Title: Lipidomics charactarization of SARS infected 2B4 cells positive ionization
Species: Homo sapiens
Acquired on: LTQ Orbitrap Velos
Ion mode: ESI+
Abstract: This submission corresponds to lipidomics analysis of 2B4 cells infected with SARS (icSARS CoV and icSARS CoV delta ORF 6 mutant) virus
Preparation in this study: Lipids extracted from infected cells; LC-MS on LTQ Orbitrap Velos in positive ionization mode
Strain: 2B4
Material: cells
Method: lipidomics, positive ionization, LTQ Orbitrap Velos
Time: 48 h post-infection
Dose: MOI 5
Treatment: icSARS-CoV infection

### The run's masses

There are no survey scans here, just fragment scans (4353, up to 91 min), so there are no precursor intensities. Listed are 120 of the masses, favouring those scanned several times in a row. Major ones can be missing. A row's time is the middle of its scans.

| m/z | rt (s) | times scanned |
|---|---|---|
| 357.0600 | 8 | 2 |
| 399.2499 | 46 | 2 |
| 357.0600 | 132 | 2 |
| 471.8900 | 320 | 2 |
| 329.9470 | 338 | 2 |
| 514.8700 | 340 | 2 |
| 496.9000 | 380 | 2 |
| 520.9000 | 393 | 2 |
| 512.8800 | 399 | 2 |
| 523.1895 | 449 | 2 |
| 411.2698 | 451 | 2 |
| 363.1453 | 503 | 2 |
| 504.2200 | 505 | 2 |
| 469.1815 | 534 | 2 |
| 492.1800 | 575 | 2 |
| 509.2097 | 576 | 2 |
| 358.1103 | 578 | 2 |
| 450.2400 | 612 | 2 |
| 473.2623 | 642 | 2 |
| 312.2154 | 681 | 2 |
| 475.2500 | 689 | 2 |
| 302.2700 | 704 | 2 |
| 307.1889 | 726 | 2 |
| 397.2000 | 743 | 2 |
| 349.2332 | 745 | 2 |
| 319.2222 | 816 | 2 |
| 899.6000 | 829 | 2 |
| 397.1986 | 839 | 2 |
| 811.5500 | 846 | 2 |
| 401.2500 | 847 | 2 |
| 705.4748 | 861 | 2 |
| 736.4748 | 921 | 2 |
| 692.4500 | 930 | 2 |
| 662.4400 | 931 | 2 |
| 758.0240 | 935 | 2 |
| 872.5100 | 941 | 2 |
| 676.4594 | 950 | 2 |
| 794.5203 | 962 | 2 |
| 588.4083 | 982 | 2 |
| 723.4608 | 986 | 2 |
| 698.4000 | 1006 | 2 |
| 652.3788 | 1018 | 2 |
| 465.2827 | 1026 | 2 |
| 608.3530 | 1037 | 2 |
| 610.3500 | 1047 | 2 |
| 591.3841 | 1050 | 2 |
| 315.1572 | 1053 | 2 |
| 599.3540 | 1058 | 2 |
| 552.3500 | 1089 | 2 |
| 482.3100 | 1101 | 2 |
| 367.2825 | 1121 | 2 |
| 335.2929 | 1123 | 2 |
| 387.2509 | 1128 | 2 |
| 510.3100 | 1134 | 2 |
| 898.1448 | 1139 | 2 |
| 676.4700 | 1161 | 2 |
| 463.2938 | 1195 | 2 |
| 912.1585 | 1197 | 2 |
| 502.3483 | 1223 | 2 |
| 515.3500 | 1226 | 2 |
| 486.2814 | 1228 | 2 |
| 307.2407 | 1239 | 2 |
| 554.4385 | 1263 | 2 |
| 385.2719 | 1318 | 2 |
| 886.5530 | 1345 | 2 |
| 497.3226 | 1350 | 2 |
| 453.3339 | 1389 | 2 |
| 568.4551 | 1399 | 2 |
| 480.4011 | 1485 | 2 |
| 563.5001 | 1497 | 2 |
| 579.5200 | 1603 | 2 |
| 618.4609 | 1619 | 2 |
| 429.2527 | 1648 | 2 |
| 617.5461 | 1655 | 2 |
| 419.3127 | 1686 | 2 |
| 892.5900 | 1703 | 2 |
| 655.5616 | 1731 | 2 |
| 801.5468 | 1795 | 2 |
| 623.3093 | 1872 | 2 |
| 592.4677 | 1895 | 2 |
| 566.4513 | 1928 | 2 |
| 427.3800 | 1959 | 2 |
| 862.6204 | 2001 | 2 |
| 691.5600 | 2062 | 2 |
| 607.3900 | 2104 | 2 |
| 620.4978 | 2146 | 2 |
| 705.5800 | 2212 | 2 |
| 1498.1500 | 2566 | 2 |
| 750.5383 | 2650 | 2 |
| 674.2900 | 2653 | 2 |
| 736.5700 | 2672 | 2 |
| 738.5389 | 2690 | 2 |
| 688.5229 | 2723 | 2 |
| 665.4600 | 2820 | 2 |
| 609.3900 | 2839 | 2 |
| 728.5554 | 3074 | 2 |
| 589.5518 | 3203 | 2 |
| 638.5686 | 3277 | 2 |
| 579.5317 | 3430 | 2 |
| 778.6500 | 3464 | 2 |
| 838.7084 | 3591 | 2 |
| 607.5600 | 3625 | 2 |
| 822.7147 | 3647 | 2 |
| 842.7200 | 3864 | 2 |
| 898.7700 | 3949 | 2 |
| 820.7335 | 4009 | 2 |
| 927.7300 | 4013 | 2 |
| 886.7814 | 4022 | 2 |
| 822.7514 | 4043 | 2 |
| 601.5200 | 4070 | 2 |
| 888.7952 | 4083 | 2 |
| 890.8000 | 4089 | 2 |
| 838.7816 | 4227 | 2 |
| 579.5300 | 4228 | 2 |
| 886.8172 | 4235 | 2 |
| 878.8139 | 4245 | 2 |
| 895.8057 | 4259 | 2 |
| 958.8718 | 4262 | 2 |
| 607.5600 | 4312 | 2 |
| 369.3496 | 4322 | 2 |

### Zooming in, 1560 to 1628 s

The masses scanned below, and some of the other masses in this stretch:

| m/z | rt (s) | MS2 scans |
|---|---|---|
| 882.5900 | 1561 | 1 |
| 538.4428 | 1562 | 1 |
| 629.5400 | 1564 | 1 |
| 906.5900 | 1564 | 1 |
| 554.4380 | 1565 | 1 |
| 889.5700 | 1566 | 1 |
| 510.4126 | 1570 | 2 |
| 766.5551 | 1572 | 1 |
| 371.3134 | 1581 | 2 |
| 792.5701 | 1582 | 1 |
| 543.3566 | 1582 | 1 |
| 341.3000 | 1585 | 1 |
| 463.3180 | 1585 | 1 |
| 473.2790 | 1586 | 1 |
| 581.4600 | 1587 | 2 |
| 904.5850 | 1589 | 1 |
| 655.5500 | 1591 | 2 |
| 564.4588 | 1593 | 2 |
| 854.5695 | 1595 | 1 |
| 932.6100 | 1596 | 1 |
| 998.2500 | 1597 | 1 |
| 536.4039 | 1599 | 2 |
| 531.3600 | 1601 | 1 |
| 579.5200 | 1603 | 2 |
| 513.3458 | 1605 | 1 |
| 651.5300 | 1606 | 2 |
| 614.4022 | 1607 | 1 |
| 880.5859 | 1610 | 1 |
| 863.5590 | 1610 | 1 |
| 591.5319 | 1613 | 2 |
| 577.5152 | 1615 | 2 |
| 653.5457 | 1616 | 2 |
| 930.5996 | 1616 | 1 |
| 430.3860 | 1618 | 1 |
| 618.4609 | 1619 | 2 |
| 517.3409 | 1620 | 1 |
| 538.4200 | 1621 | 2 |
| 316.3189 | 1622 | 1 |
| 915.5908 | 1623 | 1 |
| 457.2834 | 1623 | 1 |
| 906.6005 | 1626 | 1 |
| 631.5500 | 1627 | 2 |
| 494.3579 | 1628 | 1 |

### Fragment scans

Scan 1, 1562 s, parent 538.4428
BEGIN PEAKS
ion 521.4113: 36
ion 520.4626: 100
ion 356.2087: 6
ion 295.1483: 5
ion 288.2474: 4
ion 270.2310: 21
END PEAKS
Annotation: Best ion formula, uncertain: C32H60NO5+. A better scan would help confirm this.

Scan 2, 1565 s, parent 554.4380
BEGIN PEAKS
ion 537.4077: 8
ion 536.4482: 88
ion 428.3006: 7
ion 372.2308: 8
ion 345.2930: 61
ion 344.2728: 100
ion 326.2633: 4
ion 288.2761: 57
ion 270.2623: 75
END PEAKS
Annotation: Best ion formula, uncertain: C32H60NO6+. A better scan would help confirm this. Some main peaks are unassigned, so the spectrum may be mixed.

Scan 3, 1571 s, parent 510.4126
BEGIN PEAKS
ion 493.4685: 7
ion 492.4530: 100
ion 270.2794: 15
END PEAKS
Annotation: Ion formula C30H56NO5+; adduct and structure open. A better scan would help confirm this. Some main peaks are unassigned, so the spectrum may be mixed.

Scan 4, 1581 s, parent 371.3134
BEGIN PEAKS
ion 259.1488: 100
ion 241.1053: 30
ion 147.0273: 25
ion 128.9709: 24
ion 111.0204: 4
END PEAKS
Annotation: Ion formula C22H43O4+; adduct and structure open. A better scan would help confirm this. Some main peaks are unassigned, so the spectrum may be mixed.

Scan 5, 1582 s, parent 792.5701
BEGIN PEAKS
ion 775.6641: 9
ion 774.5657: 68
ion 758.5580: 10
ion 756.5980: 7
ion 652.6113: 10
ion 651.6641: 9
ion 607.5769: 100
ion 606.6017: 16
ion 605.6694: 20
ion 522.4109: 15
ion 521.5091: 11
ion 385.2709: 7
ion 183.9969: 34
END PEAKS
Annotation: Best ion formula, uncertain: C42H83NO10P+.

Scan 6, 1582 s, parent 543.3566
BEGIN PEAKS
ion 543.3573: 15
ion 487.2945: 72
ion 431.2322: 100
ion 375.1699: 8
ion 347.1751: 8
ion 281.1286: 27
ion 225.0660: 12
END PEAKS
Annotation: Ion C33H52O4P+, likely [M+H]+ of C33H51O4P; structure open. Estimated probability 0.90.
Annotated peaks: 543.3573 C33H52O4P+ precursor; 487.2945 C29H44O4P+ loss of C4H8; 431.2322 C25H36O4P+ loss of C8H16; 375.1699 C21H28O4P+ loss of C12H24; 347.1751 C20H28O3P+ loss of C13H24O; 281.1286 C15H22O3P+; 225.0660 C11H14O3P+

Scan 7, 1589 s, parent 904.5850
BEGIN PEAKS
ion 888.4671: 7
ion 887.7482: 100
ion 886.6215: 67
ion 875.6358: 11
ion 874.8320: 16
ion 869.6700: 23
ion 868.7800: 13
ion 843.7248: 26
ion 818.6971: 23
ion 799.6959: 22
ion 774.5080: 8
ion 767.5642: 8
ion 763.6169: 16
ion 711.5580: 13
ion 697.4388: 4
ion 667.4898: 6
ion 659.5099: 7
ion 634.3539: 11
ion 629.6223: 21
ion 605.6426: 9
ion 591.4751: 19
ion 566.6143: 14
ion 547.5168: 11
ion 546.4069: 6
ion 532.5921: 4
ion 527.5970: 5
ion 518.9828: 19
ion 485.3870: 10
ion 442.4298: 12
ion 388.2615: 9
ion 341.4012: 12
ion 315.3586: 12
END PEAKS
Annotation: Best ion formula, uncertain: C47H87NO13P+. Some main peaks are unassigned, so the spectrum may be mixed.

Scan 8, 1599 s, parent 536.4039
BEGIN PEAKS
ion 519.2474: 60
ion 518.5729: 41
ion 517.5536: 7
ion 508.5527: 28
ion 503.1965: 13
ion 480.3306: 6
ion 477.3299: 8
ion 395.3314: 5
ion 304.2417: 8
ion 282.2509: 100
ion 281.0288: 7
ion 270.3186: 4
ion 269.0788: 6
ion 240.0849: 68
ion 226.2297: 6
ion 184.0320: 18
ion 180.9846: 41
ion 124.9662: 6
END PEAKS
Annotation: Ion formula C28H59NO6P+; adduct and structure open. A better scan would help confirm this.

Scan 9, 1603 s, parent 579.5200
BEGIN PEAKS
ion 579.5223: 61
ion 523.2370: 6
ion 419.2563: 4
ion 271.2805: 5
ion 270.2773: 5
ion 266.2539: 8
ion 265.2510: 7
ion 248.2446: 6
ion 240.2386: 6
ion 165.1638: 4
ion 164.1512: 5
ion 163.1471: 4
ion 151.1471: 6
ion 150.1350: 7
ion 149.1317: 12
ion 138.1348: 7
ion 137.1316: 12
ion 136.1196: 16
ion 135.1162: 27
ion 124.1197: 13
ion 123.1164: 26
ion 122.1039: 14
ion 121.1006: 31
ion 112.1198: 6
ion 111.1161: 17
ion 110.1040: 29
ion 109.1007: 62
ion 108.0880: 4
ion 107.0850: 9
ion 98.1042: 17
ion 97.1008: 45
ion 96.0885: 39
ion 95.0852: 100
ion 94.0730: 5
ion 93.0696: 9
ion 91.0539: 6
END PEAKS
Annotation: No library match. Formula: undetermined. Fragments with one fitting formula: 151.1471 C11H19+, 149.1317 C11H17+, 137.1316 C10H17+, 135.1162 C10H15+, 123.1164 C9H15+, 121.1006 C9H13+, 111.1161 C8H15+, 109.1007 C8H13+, 107.0850 C8H11+, 97.1008 C7H13+, 95.0852 C7H11+, 93.0696 C7H9+, 91.0539 C7H7+.

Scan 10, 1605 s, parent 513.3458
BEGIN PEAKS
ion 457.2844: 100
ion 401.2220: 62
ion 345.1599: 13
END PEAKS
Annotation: Best ion formula, uncertain: C32H50O3P+. Estimated probability 0.72.
Annotated peaks: 457.2844 C28H42O3P+ loss of C4H8; 401.2220 C24H34O3P+ loss of C8H16; 345.1599 C20H26O3P+ loss of C12H24
Possible structures for C32H49O3P [M+H]+ (probability): CC(C)COp1oc2c(C(C)(C)C)cc(C(C)(C)C)cc2c2cc(C(C)(C)C)cc(C(C)(C)C)c2o1, p=0.12; CCCCOp1oc2c(C(C)(C)C)cc(C(C)(C)C)cc2c2cc(C(C)(C)C)cc(C(C)(C)C)c2o1 (in silico), p=0.08; CC(C)COp1oc2c(CC(C)C)cc(CC(C)C)cc2c2cc(CC(C)C)cc(CC(C)C)c2o1, p=0.04; none of these, p=0.76

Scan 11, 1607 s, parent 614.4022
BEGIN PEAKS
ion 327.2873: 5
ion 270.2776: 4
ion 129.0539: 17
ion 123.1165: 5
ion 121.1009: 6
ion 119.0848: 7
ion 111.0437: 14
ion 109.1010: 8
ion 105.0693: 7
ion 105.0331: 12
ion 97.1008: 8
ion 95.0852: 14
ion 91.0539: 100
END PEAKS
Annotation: Ion C36H56NO7+, likely [M+NH4]+ of C36H52O7; structure open. Estimated probability 0.84.
Annotated peaks: 327.2873 C20H39O3+; 270.2776 C17H36NO+; 129.0539 C6H9O3+; 123.1165 C9H15+; 121.1009 C9H13+; 119.0848 C9H11+; 111.0437 C6H7O2+; 109.1010 C8H13+; 105.0693 C8H9+; 105.0331 C7H5O+; 97.1008 C7H13+; 95.0852 C7H11+; 91.0539 C7H7+

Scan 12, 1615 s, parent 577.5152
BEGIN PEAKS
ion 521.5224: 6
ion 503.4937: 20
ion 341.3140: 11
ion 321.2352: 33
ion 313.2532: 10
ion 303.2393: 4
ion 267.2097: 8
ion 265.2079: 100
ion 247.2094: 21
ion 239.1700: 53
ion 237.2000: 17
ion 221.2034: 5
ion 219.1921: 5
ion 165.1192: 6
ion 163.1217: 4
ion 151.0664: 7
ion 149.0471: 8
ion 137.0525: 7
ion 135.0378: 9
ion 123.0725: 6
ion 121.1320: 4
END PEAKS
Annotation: Best ion formula, uncertain: C37H69O4+. A better scan would help confirm this.

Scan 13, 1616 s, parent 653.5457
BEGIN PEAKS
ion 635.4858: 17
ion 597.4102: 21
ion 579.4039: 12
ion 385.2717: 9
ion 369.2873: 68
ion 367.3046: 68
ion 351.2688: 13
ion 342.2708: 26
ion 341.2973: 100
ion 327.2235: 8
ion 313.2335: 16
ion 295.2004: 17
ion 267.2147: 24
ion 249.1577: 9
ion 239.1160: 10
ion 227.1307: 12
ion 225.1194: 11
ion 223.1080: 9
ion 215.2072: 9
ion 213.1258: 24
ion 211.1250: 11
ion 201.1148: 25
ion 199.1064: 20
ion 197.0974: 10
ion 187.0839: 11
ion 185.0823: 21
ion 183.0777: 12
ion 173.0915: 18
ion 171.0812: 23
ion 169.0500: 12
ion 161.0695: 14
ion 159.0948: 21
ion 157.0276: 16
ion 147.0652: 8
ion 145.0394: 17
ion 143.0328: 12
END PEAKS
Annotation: Ion formula C43H73O4+; adduct and structure open. A better scan would help confirm this. Some main peaks are unassigned, so the spectrum may be mixed.

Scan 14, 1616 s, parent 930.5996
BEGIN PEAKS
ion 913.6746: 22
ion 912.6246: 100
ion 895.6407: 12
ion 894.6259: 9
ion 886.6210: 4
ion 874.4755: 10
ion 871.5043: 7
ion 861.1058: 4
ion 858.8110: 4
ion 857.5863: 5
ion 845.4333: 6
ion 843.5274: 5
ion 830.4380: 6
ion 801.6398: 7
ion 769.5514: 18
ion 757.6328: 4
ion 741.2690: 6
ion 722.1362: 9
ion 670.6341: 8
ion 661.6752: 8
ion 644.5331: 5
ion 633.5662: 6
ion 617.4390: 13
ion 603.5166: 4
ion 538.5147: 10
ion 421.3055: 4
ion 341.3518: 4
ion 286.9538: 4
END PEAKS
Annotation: Best ion formula, uncertain: C49H89NO13P+. A better scan would help confirm this. Some main peaks are unassigned, so the spectrum may be mixed.

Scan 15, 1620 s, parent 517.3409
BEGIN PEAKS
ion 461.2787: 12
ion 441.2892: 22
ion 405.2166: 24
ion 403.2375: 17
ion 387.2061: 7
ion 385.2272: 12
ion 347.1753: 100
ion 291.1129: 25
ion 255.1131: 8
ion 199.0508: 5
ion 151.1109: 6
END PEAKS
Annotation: Best ion formula, uncertain: C31H50O4P+. Estimated probability 0.55.
Annotated peaks: 461.2787 C27H42O4P+ loss of C4H8; 405.2166 C23H34O4P+ loss of C8H16; 403.2375 C24H36O3P+ loss of C7H14O; 387.2061 C23H32O3P+ loss of C8H18O; 347.1753 C20H28O3P+ loss of C11H22O; 291.1129 C16H20O3P+; 255.1131 C13H20O3P+; 199.0508 C9H12O3P+; 151.1109 C10H15O+

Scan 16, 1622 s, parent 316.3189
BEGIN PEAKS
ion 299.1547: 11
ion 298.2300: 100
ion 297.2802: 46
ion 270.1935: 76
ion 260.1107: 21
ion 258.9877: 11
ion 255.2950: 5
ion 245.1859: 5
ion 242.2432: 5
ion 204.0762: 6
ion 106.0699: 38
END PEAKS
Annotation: Best ion formula, uncertain: C19H42NO2+. A better scan would help confirm this.

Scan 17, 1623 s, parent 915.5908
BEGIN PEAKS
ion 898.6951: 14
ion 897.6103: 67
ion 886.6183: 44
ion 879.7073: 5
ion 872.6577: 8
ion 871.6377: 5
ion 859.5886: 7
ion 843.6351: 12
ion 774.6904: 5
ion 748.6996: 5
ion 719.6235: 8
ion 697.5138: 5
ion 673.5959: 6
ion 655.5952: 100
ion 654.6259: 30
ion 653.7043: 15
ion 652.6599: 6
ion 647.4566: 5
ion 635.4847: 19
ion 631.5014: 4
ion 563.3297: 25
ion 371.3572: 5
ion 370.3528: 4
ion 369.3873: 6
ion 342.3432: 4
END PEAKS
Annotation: Best ion formula, uncertain: C49H88O13P+. A better scan would help confirm this.

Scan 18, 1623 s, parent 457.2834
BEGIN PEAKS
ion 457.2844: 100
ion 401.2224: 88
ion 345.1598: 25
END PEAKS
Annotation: Ion C28H42O3P+, likely [M+H]+ of C28H41O3P; structure open. Estimated probability 0.71.
Annotated peaks: 457.2844 C28H42O3P+ precursor; 401.2224 C24H34O3P+ loss of C4H8; 345.1598 C20H26O3P+ loss of C8H16
Possible structures for C28H41O3P [M+H]+ (probability): CC(C)(C)c1cc(C(C)(C)C)c2op(O)oc3c(C(C)(C)C)cc(C(C)(C)C)cc3c2c1, p=0.27; none of these, p=0.73

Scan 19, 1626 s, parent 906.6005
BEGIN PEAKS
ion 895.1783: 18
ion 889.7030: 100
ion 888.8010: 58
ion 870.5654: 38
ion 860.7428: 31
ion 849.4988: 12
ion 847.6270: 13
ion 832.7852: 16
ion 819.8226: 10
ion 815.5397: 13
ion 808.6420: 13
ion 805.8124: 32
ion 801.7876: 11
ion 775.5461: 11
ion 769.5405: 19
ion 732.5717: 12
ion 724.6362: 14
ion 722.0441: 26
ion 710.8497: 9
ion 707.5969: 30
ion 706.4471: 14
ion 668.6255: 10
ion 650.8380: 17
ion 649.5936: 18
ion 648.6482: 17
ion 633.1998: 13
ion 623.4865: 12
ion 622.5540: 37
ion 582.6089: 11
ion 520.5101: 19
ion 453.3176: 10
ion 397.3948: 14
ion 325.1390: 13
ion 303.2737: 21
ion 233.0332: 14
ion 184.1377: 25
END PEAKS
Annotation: Best ion formula, uncertain: C47H89NO13P+. This ion alone may not settle the call.

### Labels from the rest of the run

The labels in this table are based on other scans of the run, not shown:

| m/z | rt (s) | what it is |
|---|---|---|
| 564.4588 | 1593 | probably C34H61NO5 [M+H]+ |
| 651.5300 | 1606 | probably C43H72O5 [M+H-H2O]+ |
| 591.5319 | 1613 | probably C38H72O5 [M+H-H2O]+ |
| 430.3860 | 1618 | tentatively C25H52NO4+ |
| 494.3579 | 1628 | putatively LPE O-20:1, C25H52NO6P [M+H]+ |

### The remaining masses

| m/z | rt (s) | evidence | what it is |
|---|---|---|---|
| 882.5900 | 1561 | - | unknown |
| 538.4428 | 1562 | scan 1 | tentatively C32H60NO5+ |
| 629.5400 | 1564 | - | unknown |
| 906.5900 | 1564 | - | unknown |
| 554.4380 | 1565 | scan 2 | tentatively C32H60NO6+ (the spectrum may be mixed) |
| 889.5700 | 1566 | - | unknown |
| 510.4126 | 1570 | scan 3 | probably C30H56NO5+ (the spectrum may be mixed) |
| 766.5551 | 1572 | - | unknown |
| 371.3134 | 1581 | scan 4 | probably C22H43O4+ (the spectrum may be mixed) |
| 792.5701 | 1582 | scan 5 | tentatively C42H83NO10P+ |
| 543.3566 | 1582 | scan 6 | probably C33H51O4P [M+H]+ |
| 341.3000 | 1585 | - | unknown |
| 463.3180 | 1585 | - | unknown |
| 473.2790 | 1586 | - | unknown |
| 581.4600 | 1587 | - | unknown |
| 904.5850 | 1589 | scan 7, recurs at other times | tentatively C47H87NO13P+ (the spectrum may be mixed) (perhaps background, or a peak's tail) |
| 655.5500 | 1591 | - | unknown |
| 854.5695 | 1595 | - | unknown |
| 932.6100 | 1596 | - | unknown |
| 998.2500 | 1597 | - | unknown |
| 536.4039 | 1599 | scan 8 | probably C28H59NO6P+ |
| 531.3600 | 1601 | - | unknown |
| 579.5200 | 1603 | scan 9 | unknown |
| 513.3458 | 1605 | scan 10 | tentatively C32H50O3P+ |
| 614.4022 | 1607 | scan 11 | probably C36H52O7 [M+NH4]+ |
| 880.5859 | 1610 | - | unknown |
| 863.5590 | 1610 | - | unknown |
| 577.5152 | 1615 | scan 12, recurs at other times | tentatively C37H69O4+ (perhaps background, or a peak's tail) |
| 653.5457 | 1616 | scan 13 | probably C43H73O4+ (the spectrum may be mixed) |
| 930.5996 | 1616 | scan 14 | tentatively C49H89NO13P+ (the spectrum may be mixed) |
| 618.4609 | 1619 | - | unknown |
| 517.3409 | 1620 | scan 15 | tentatively C31H50O4P+ |
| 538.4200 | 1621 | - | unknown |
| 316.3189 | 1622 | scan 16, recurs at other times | tentatively C19H42NO2+ (perhaps background, or a peak's tail) |
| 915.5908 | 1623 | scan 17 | tentatively C49H88O13P+ |
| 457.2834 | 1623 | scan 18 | probably C28H41O3P [M+H]+ |
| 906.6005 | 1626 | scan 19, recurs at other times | tentatively C47H89NO13P+ (perhaps background, or a peak's tail) |
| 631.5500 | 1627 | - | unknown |